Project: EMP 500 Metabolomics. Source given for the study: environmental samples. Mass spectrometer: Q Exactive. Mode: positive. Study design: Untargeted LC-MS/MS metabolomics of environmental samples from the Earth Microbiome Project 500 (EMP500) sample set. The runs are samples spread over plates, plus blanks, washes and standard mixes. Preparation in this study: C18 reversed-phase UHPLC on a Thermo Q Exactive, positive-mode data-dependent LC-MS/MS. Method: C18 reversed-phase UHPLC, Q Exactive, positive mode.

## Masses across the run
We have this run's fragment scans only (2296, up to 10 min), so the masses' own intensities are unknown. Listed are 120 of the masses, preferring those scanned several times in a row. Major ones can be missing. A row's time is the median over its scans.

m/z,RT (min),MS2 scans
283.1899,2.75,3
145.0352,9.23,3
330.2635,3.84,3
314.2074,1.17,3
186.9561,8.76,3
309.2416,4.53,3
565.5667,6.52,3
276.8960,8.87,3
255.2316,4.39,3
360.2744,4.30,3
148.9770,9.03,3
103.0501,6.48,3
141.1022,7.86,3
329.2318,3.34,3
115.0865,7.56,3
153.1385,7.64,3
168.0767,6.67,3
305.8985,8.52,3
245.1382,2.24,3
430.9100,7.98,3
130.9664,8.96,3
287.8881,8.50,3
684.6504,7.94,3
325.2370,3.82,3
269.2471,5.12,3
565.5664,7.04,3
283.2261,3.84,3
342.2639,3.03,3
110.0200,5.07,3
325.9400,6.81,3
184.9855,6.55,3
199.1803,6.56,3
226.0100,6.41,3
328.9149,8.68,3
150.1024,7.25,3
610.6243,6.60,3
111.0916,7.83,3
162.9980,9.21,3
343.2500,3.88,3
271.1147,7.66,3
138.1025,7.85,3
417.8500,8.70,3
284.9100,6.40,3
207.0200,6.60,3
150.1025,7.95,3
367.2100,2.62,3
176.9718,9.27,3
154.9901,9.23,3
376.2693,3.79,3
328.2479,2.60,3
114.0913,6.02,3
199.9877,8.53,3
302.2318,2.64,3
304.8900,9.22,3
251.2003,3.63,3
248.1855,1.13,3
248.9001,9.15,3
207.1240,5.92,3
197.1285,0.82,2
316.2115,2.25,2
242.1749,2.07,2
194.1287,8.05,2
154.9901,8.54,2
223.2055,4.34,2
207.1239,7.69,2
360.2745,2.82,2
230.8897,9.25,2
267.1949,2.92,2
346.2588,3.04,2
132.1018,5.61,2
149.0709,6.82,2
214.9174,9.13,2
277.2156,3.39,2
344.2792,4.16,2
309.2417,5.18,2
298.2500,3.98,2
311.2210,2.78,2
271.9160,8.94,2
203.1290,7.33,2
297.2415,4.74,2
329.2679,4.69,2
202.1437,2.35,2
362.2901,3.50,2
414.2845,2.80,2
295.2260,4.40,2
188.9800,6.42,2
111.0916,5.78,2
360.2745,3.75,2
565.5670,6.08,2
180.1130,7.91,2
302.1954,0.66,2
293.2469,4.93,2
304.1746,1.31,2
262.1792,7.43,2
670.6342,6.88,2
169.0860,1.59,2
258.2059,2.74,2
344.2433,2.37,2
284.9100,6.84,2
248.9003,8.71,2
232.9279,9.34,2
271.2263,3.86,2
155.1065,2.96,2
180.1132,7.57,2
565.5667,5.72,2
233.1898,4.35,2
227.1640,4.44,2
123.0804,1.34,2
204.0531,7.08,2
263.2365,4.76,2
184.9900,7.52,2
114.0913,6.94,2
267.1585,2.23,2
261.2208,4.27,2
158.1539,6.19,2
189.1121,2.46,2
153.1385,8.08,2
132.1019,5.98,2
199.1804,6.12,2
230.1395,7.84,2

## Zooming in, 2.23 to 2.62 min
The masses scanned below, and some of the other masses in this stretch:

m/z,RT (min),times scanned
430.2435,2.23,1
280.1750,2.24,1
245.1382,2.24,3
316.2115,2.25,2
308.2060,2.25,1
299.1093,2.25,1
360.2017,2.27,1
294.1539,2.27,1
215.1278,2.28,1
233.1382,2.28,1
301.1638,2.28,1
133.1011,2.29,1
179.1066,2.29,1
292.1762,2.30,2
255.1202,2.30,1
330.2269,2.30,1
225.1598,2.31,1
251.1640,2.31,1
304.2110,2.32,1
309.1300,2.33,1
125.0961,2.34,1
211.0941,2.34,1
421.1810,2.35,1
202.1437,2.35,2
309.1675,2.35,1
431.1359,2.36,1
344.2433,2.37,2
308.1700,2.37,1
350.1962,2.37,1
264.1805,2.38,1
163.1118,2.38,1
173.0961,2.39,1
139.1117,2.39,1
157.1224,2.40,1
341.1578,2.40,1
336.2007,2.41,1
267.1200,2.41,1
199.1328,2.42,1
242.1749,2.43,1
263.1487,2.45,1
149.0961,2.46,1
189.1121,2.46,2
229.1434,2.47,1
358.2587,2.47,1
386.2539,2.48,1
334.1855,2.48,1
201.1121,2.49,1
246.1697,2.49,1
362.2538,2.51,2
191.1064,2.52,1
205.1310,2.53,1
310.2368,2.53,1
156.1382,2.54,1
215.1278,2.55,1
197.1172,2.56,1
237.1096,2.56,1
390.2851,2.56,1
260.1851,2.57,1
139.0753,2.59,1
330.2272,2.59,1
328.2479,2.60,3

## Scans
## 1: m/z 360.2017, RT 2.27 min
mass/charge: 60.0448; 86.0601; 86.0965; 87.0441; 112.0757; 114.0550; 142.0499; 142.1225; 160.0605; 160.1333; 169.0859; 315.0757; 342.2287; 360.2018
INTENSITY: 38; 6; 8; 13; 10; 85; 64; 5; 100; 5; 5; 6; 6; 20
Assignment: Best ion formula, uncertain: C17H30NO7+. A better scan would help confirm this. (p = 0.72).
Peak formulas, by exact mass: 360.2018 C17H30NO7+ (precursor); 169.0859 C9H13O3+; 160.1333 C8H18NO2+; 160.0605 C6H10NO4+; 142.1225 C8H16NO+; 142.0499 C6H8NO3+; 114.0550 C5H8NO2+; 112.0757 C6H10NO+; 87.0441 C4H7O2+; 86.0965 C5H12N+; 86.0601 C4H8NO+; 60.0448 C2H6NO+

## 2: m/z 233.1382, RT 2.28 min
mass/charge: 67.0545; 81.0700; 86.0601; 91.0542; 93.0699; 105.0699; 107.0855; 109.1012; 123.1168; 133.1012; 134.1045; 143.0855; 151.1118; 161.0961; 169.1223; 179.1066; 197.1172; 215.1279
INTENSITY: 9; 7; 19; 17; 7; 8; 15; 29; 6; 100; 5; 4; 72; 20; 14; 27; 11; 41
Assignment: Likely formula C11H20O5 ([M+H]+, ion C11H21O5+). (p = 0.99).
Ranked candidates for C11H20O5 [M+H]+: 3-hydroxyundecanedioic acid, O=C(O)CCCCCCCC(O)CC(=O)O: 0.45; other: 0.55
Peak formulas, by exact mass: 215.1279 C11H19O4+ loss of H2O; 197.1172 C11H17O3+ loss of 2 H2O; 179.1066 C11H15O2+ loss of 3 H2O; 169.1223 C10H17O2+ loss of CH2O2 + H2O; 161.0961 C11H13O+; 151.1118 C10H15O+; 143.0855 C11H11+; 133.1012 C10H13+; 123.1168 C9H15+; 109.1012 C8H13+; 107.0855 C8H11+; 105.0699 C8H9+; 93.0699 C7H9+; 91.0542 C7H7+; 81.0700 C6H9+; 67.0545 C5H7+

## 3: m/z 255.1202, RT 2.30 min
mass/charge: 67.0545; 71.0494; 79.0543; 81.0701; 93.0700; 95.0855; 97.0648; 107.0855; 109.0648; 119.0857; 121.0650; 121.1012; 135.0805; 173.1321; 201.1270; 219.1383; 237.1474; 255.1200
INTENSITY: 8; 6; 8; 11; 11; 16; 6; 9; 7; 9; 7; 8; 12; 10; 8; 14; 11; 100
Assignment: Appears at about the same time as scan 2, and together they fit one molecule, C11H20O5, as [M+H]+ there and [M+Na]+ here. The ion is then C11H20NaO5+.
Peak formulas, by exact mass: 255.1200 C11H20NaO5+ (precursor); 135.0805 C9H11O+; 121.0650 C8H9O+; 119.0857 C9H11+; 109.0648 C7H9O+; 107.0855 C8H11+; 97.0648 C6H9O+; 95.0855 C7H11+; 93.0700 C7H9+; 81.0701 C6H9+; 79.0543 C6H7+; 71.0494 C4H7O+; 67.0545 C5H7+

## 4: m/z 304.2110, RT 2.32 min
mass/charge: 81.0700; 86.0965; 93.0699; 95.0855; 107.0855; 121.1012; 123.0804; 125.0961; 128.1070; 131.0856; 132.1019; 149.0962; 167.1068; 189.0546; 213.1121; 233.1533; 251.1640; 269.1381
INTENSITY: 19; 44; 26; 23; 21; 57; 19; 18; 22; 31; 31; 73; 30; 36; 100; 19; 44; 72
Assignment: Likely formula C15H29NO5 ([M+H]+, ion C15H30NO5+). A better scan would help confirm this. (p = 0.85).
Peak formulas, by exact mass: 251.1640 C15H23O3+ loss of 2 H2O + NH3; 233.1533 C15H21O2+; 167.1068 C10H15O2+; 149.0962 C10H13O+; 132.1019 C6H14NO2+; 131.0856 C10H11+; 128.1070 C7H14NO+; 125.0961 C8H13O+; 123.0804 C8H11O+; 107.0855 C8H11+; 95.0855 C7H11+; 93.0699 C7H9+; 86.0965 C5H12N+; 81.0700 C6H9+

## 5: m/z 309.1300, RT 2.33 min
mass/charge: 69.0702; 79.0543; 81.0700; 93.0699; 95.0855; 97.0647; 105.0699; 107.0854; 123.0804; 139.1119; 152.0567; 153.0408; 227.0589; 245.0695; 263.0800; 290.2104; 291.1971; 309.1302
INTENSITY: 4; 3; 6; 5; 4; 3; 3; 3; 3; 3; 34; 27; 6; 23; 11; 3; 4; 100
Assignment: Best ion formula, uncertain: C14H22NaO6+. This ion alone may not settle the call.

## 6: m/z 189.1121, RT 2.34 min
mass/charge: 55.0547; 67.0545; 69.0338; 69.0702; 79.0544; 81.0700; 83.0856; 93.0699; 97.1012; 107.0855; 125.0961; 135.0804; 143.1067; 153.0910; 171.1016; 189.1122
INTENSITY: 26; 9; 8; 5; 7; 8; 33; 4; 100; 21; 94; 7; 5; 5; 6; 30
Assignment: The ion is C9H17O4+. May be an in-source fragment. (p = 1.00).
Peak formulas, by exact mass: 189.1122 C9H17O4+ (precursor); 171.1016 C9H15O3+ loss of H2O; 153.0910 C9H13O2+ loss of 2 H2O; 143.1067 C8H15O2+ loss of CH2O2; 135.0804 C9H11O+ loss of 3 H2O; 125.0961 C8H13O+ loss of CH2O2 + H2O; 107.0855 C8H11+; 97.1012 C7H13+ loss of C2H4O4; 93.0699 C7H9+; 83.0856 C6H11+; 81.0700 C6H9+; 79.0544 C6H7+; 69.0702 C5H9+; 69.0338 C4H5O+; 67.0545 C5H7+; 55.0547 C4H7+

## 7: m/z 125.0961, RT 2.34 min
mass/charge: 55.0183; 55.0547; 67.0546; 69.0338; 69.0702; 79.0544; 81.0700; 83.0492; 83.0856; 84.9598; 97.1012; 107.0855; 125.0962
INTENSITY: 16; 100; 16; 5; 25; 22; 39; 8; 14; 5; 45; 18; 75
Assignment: The ion is C8H13O+. (p = 1.00).
Peak formulas, by exact mass: 125.0962 C8H13O+ (precursor); 107.0855 C8H11+ loss of H2O; 97.1012 C7H13+ loss of CO; 83.0856 C6H11+ loss of C2H2O; 83.0492 C5H7O+ loss of C3H6; 81.0700 C6H9+ loss of C2H4O; 79.0544 C6H7+ loss of C2H6O; 69.0702 C5H9+ loss of C3H4O; 69.0338 C4H5O+ loss of C4H8; 67.0546 C5H7+ loss of C3H6O; 55.0547 C4H7+ loss of C4H6O; 55.0183 C3H3O+ loss of C5H10

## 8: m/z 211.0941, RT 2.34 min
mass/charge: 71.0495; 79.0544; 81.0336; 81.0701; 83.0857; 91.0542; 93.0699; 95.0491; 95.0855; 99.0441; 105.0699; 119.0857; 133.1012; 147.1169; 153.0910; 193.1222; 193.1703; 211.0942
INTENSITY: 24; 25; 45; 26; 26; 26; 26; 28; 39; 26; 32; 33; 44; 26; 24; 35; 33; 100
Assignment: Likely formula C9H16O4 ([M+Na]+, ion C9H16NaO4+). This ion alone may not settle the call. (p = 0.91).
Peak formulas, by exact mass: 211.0942 C9H16NaO4+ (precursor); 153.0910 C9H13O2+; 119.0857 C9H11+; 105.0699 C8H9+; 99.0441 C5H7O2+; 95.0855 C7H11+; 95.0491 C6H7O+; 93.0699 C7H9+; 91.0542 C7H7+; 83.0857 C6H11+; 81.0701 C6H9+; 81.0336 C5H5O+; 79.0544 C6H7+; 71.0495 C4H7O+

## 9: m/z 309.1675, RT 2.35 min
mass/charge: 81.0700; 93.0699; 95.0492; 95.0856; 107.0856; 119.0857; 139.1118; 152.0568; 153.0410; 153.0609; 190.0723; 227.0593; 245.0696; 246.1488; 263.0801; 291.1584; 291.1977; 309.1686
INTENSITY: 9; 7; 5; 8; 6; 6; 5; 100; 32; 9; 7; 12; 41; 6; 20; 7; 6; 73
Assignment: Best ion formula, uncertain: C17H25O5+. A better scan would help confirm this. Much of the strong signal is not assigned to this ion.

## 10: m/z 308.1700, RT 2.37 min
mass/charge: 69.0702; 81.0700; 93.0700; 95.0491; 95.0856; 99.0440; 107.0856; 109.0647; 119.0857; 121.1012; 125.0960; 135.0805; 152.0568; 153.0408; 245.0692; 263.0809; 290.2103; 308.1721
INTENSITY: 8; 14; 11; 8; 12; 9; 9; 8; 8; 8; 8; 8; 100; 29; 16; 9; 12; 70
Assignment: Best ion formula, uncertain: C13H26NO7+. This ion alone may not settle the call.

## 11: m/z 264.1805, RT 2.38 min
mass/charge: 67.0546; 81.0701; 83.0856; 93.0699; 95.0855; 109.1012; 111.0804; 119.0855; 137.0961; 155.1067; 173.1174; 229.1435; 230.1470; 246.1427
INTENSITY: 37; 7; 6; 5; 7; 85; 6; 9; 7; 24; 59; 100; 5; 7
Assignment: A weak lead: MG 9:1;O, C12H22O5, [M+NH4]+. (p = 0.55).
Peak formulas, by exact mass: 229.1435 C12H21O4+ loss of H2O + NH3; 173.1174 C9H17O3+ loss of C3H9NO2; 155.1067 C9H15O2+; 137.0961 C9H13O+; 119.0855 C9H11+; 111.0804 C7H11O+; 109.1012 C8H13+; 95.0855 C7H11+; 93.0699 C7H9+; 83.0856 C6H11+; 81.0701 C6H9+; 67.0546 C5H7+

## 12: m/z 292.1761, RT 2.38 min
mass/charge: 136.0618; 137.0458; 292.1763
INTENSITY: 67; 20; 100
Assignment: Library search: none. Candidate ion formulas, none certain: C14H22N5O2+ 0.27. Small ions: 137.0458 C5H5N4O+, 136.0618 C5H6N5+.

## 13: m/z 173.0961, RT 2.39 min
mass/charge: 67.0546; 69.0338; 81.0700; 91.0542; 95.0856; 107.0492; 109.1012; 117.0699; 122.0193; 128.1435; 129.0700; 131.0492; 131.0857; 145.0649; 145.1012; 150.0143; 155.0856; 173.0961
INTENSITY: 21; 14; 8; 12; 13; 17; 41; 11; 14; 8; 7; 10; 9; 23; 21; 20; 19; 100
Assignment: The ion is C12H13O+. (p = 0.99).
Peak formulas, by exact mass: 173.0961 C12H13O+ (precursor); 155.0856 C12H11+ loss of H2O; 145.1012 C11H13+ loss of CO; 145.0649 C10H9O+ loss of C2H4; 131.0857 C10H11+ loss of C2H2O; 131.0492 C9H7O+ loss of C3H6; 129.0700 C10H9+ loss of C2H4O; 117.0699 C9H9+ loss of C3H4O; 107.0492 C7H7O+ loss of C5H6; 91.0542 C7H7+ loss of C5H6O; 81.0700 C6H9+ loss of C6H4O; 69.0338 C4H5O+; 67.0546 C5H7+

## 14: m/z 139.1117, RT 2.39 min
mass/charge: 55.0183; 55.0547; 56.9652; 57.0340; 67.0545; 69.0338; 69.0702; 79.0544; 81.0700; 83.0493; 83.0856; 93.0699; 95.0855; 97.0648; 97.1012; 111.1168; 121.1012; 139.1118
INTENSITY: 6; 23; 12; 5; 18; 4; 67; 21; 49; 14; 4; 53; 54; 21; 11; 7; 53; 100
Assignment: Level 3: related to the [M+H-2H2O]+ ion of 10-Hydroxydecanoic acid, O=C(O)CCCCCCCCCO, with -CH2 (-14.0157 Da). (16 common, 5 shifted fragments) Ion formula C9H15O+. The link is tentative.
Peak formulas, by exact mass: 139.1118 C9H15O+ (precursor); 111.1168 C8H15+ loss of CO; 97.1012 C7H13+ loss of C2H2O; 97.0648 C6H9O+ loss of C3H6; 95.0855 C7H11+ loss of C2H4O; 93.0699 C7H9+ loss of C2H6O; 83.0856 C6H11+ loss of C3H4O; 83.0493 C5H7O+ loss of C4H8; 81.0700 C6H9+ loss of C3H6O; 79.0544 C6H7+ loss of C3H8O; 69.0702 C5H9+ loss of C4H6O; 69.0338 C4H5O+ loss of C5H10; 67.0545 C5H7+ loss of C4H8O; 57.0340 C3H5O+ loss of C6H10; 55.0547 C4H7+ loss of C5H8O; 55.0183 C3H3O+ loss of C6H12

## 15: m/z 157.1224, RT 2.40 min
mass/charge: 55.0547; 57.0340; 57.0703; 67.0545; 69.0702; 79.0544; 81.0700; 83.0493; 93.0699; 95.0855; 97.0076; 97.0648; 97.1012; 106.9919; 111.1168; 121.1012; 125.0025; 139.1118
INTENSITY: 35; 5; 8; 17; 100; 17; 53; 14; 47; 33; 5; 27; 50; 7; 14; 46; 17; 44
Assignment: [M+H]+ of C9H16O2; a weak lead is Delta-nonalactone, CCCCC1CCCC(=O)O1 or something close to it. (p = 0.50).
Ranked candidates for C9H16O2 [M+H]+: Delta-nonalactone, CCCCC1CCCC(=O)O1: 0.28; -Nonanolactone, CCCCCC1CCC(=O)O1: 0.14; 3-Methyl-4-octanolide, CCCCC1OC(=O)CC1C: 0.05; 4-Hydroxynonenal, CCCCCC(O)C=CC=O: 0.03; other: 0.50
Peak formulas, by exact mass: 139.1118 C9H15O+ loss of H2O; 111.1168 C8H15+ loss of CH2O2; 97.1012 C7H13+ loss of C2H4O2; 97.0648 C6H9O+ loss of C3H8O; 95.0855 C7H11+ loss of C2H6O2; 93.0699 C7H9+; 83.0493 C5H7O+ loss of C4H10O; 81.0700 C6H9+ loss of C3H8O2; 79.0544 C6H7+; 69.0702 C5H9+ loss of C4H8O2; 67.0545 C5H7+ loss of C4H10O2; 57.0703 C4H9+; 57.0340 C3H5O+; 55.0547 C4H7+

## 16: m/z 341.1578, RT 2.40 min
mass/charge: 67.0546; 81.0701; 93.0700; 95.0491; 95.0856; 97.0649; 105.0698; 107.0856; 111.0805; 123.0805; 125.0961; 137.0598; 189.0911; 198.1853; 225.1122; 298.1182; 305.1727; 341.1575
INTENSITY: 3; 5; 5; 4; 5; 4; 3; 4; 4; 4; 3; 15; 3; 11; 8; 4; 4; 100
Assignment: Best ion formula, uncertain: C15H26NaO7+. This spectrum alone may not be enough to confirm it. (p = 0.63).
Peak formulas, by exact mass: 341.1575 C15H26NaO7+ (precursor); 225.1122 C12H17O4+; 189.0911 C12H13O2+; 137.0598 C8H9O2+; 125.0961 C8H13O+; 123.0805 C8H11O+; 111.0805 C7H11O+; 107.0856 C8H11+; 105.0698 C8H9+; 97.0649 C6H9O+; 95.0856 C7H11+; 95.0491 C6H7O+; 93.0700 C7H9+; 81.0701 C6H9+; 67.0546 C5H7+

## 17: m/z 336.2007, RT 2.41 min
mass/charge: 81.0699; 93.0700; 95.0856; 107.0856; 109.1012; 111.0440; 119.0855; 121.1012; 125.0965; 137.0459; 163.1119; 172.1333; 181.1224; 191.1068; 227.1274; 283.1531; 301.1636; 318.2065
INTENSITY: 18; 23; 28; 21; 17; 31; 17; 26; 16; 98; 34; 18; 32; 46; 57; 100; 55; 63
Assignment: Likely formula C15H26O7 ([M+NH4]+, ion C15H30NO7+). (p = 0.89).
Peak formulas, by exact mass: 301.1636 C15H25O6+ loss of H2O + NH3; 283.1531 C15H23O5+ loss of 2 H2O + NH3; 227.1274 C12H19O4+; 191.1068 C12H15O2+; 181.1224 C11H17O2+; 172.1333 C9H18NO2+; 163.1119 C11H15O+; 125.0965 C8H13O+; 119.0855 C9H11+; 111.0440 C6H7O2+; 109.1012 C8H13+; 107.0856 C8H11+; 95.0856 C7H11+; 93.0700 C7H9+; 81.0699 C6H9+

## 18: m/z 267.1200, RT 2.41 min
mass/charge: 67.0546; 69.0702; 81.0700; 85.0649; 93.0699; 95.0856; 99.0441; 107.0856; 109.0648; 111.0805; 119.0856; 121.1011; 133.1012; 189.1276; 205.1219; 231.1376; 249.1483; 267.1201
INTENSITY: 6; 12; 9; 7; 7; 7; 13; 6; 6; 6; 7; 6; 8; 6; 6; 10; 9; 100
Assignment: Best ion formula, uncertain: C12H20NaO5+. (p = 0.56).
Peak formulas, by exact mass: 267.1201 C12H20NaO5+ (precursor); 133.1012 C10H13+; 119.0856 C9H11+; 111.0805 C7H11O+; 109.0648 C7H9O+; 107.0856 C8H11+; 99.0441 C5H7O2+; 95.0856 C7H11+; 93.0699 C7H9+; 85.0649 C5H9O+; 81.0700 C6H9+; 69.0702 C5H9+; 67.0546 C5H7+

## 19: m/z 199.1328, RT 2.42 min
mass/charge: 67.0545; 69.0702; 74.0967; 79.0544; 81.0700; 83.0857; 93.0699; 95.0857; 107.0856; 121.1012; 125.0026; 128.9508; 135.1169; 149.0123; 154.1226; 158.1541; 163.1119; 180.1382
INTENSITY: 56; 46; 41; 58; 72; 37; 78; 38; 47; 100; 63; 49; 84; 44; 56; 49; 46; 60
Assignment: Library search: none. No formula scored well. Losses from the precursor: 2 H2O to 163.1119, CH2O2 + H2O to 135.1169. Small ions: 154.1226 C9H16NO+, 135.1169 C10H15+, 107.0856 C8H11+, 95.0857 C7H11+, 93.0699 C7H9+, 83.0857 C6H11+, 81.0700 C6H9+, 79.0544 C6H7+, 74.0967 C4H12N+, 69.0702 C5H9+, 67.0545 C5H7+.

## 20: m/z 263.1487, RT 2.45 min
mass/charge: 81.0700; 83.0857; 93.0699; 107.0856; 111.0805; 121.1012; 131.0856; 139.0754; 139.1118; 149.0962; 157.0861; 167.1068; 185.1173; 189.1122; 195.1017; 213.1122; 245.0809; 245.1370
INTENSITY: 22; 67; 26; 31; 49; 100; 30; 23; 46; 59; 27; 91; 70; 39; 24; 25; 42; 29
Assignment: Likely formula C12H22O6 ([M+H]+, ion C12H23O6+). (p = 0.99).
Peak formulas, by exact mass: 213.1122 C11H17O4+; 195.1017 C11H15O3+; 189.1122 C9H17O4+ loss of C3H6O2; 185.1173 C10H17O3+ loss of C2H6O3; 167.1068 C10H15O2+; 157.0861 C8H13O3+; 149.0962 C10H13O+; 139.1118 C9H15O+; 139.0754 C8H11O2+; 131.0856 C10H11+; 111.0805 C7H11O+; 107.0856 C8H11+; 93.0699 C7H9+; 83.0857 C6H11+; 81.0700 C6H9+

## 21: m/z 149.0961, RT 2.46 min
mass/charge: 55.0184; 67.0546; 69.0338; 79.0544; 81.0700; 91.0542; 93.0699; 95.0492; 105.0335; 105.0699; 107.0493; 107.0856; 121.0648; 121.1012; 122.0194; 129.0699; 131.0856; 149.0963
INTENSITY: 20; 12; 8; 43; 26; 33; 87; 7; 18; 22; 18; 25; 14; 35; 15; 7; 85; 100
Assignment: The ion is C10H13O+. (p = 1.00).
Peak formulas, by exact mass: 149.0963 C10H13O+ (precursor); 131.0856 C10H11+ loss of H2O; 121.0648 C8H9O+ loss of C2H4; 107.0856 C8H11+ loss of C2H2O; 107.0493 C7H7O+ loss of C3H6; 105.0699 C8H9+ loss of C2H4O; 105.0335 C7H5O+ loss of C3H8; 95.0492 C6H7O+ loss of C4H6; 93.0699 C7H9+ loss of C3H4O; 91.0542 C7H7+ loss of C3H6O; 81.0700 C6H9+ loss of C4H4O; 79.0544 C6H7+ loss of C4H6O; 69.0338 C4H5O+ loss of C6H8; 67.0546 C5H7+ loss of C5H6O; 55.0184 C3H3O+ loss of C7H10

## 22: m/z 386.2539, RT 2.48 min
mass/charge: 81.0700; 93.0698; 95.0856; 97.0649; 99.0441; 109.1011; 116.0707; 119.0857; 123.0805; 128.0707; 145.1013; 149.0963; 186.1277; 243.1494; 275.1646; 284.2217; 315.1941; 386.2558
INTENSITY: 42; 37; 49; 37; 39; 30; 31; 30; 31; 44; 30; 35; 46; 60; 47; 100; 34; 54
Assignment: Best ion formula, uncertain: C20H36NO6+. (p = 0.57).
Peak formulas, by exact mass: 386.2558 C20H36NO6+ (precursor); 315.1941 C20H27O3+; 284.2217 C16H30NO3+; 275.1646 C17H23O3+; 186.1277 C13H16N+; 149.0963 C10H13O+; 145.1013 C11H13+; 128.0707 C6H10NO2+; 123.0805 C8H11O+; 119.0857 C9H11+; 116.0707 C5H10NO2+; 109.1011 C8H13+; 99.0441 C5H7O2+; 97.0649 C6H9O+; 95.0856 C7H11+; 93.0698 C7H9+; 81.0700 C6H9+

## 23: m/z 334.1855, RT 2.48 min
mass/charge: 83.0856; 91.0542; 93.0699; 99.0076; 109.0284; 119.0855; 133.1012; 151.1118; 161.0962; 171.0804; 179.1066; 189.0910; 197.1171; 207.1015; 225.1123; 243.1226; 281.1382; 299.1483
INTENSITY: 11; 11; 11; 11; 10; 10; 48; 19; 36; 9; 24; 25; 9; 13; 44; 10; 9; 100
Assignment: A weak lead: MG 12:3;O3, C15H24O7, [M+NH4]+. (p = 0.78).
Peak formulas, by exact mass: 299.1483 C15H23O6+ loss of H2O + NH3; 281.1382 C15H21O5+ loss of 2 H2O + NH3; 243.1226 C12H19O5+ loss of C3H9NO2; 225.1123 C12H17O4+; 207.1015 C12H15O3+; 197.1171 C11H17O3+; 189.0910 C12H13O2+; 179.1066 C11H15O2+; 171.0804 C12H11O+; 161.0962 C11H13O+; 151.1118 C10H15O+; 133.1012 C10H13+; 119.0855 C9H11+; 109.0284 C6H5O2+; 99.0076 C4H3O3+; 93.0699 C7H9+; 91.0542 C7H7+; 83.0856 C6H11+

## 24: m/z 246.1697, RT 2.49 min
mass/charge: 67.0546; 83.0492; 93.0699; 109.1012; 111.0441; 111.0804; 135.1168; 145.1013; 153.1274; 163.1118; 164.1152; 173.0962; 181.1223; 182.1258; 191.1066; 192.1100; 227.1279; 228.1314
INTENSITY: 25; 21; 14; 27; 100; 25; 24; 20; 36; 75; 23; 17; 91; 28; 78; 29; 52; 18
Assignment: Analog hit: 4-Oxododecanedioic acid | O=C(O)CCCCCCCC(=O)CCC(=O)O | [M+NH4]+ | delta -15.9949 | -O. (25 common, 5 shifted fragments) So [M+NH4]+ of C12H20O4. Suggests one oxygen fewer (a deoxy form). The formula is firmer than the structure.
Peak formulas, by exact mass: 181.1223 C11H17O2+; 163.1118 C11H15O+; 153.1274 C10H17O+ loss of C2H7NO3; 145.1013 C11H13+; 135.1168 C10H15+; 111.0804 C7H11O+; 111.0441 C6H7O2+; 109.1012 C8H13+; 93.0699 C7H9+; 83.0492 C5H7O+; 67.0546 C5H7+

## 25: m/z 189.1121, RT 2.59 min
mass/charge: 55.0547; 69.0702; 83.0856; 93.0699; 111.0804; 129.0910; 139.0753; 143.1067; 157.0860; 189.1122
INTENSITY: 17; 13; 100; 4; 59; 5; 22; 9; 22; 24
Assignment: The ion is C9H17O4+. (p = 1.00).
Peak formulas, by exact mass: 189.1122 C9H17O4+ (precursor); 157.0860 C8H13O3+ loss of CH4O; 143.1067 C8H15O2+ loss of CH2O2; 139.0753 C8H11O2+; 129.0910 C7H13O2+ loss of C2H4O2; 111.0804 C7H11O+ loss of C2H6O3; 93.0699 C7H9+; 83.0856 C6H11+; 69.0702 C5H9+; 55.0547 C4H7+

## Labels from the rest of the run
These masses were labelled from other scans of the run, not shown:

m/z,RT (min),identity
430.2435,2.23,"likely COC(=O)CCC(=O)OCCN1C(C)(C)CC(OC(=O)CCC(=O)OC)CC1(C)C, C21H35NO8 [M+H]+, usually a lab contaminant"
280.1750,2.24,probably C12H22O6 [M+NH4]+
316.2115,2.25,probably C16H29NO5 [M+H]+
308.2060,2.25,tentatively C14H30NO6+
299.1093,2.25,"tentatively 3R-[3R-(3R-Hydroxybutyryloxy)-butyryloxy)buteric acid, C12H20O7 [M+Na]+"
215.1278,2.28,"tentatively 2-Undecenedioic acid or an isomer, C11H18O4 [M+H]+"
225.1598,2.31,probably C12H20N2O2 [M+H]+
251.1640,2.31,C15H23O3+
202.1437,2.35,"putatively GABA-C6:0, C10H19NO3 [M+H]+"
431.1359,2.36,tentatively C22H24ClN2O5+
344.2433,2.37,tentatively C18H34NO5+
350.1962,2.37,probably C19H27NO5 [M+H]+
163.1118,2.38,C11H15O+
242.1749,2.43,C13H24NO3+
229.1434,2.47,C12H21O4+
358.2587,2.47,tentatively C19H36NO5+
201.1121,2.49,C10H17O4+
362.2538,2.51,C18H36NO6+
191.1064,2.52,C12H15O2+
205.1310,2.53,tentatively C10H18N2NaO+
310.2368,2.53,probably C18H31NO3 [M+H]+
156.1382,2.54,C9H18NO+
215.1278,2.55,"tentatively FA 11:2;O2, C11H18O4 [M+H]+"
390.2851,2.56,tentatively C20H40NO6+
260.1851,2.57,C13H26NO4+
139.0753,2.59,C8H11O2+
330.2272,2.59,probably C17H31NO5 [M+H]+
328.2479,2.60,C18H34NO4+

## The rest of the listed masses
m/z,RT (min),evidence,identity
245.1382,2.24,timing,probably [M+H-H2O]+ of the molecule that gives 280.1750 (C12H22O6)
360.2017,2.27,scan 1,tentatively C17H30NO7+
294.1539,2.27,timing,probably [M+NH4]+ of the molecule that gives 299.1093 (C12H20O7)
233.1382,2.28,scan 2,probably C11H20O5 [M+H]+
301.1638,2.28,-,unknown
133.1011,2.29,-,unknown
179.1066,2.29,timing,probably [M+H-2H2O]+ of the molecule that gives 215.1278 (tentatively 2-Undecenedioic acid or an isomer)
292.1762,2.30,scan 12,unknown
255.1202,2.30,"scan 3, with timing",probably [M+Na]+ of the molecule that gives 233.1382 (C11H20O5)
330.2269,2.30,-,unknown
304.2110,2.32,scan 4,probably C15H29NO5 [M+H]+
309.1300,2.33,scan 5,tentatively C14H22NaO6+
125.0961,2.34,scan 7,C8H13O+
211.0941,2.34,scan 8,probably C9H16O4 [M+Na]+
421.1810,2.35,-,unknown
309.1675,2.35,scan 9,tentatively C17H25O5+ (the spectrum may be mixed)
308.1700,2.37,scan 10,tentatively C13H26NO7+
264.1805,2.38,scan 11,"tentatively MG 9:1;O, C12H22O5 [M+NH4]+"
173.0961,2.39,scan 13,C12H13O+
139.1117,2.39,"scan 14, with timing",probably [M+H-H2O]+ of the molecule that gives 157.1224 (tentatively Delta-nonalactone or an isomer)
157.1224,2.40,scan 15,"tentatively Delta-nonalactone or an isomer, C9H16O2 [M+H]+"
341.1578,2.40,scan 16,tentatively C15H26NaO7+
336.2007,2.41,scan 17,probably C15H26O7 [M+NH4]+
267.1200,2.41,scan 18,tentatively C12H20NaO5+
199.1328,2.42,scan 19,unknown
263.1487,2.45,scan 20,probably C12H22O6 [M+H]+
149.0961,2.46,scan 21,C10H13O+
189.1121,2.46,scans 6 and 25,C9H17O4+
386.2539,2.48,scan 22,tentatively C20H36NO6+
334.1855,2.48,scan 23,"tentatively MG 12:3;O3, C15H24O7 [M+NH4]+"
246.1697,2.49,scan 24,probably C12H20O4 [M+NH4]+
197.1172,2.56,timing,probably [M+H-H2O]+ of the molecule that gives 215.1278 (tentatively FA 11:2;O2)
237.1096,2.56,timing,probably [M+Na]+ of the molecule that gives 215.1278 (tentatively FA 11:2;O2)

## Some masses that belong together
- At 2.24 min, 2 masses probably come from one molecule, C12H22O6: 280.1750 [M+NH4]+ and 245.1382 [M+H-H2O]+.
- At 2.25 min, 2 masses probably come from one molecule, tentatively 3R-[3R-(3R-Hydroxybutyryloxy)-butyryloxy)buteric acid (C12H20O7): 299.1093 [M+Na]+ and 294.1539 [M+NH4]+.
- At 2.28 min, 2 masses probably come from one molecule, tentatively 2-Undecenedioic acid or an isomer (C11H18O4): 215.1278 [M+H]+ and 179.1066 [M+H-2H2O]+.
- At 2.28 min, 2 masses probably come from one molecule, C11H20O5: 233.1382 [M+H]+ and 255.1202 [M+Na]+.
- At 2.40 min, 2 masses probably come from one molecule, tentatively Delta-nonalactone or an isomer (C9H16O2): 157.1224 [M+H]+ and 139.1117 [M+H-H2O]+.
- At 2.55 min, 3 masses probably come from one molecule, tentatively FA 11:2;O2 (C11H18O4): 215.1278 [M+H]+, 237.1096 [M+Na]+ and 197.1172 [M+H-H2O]+.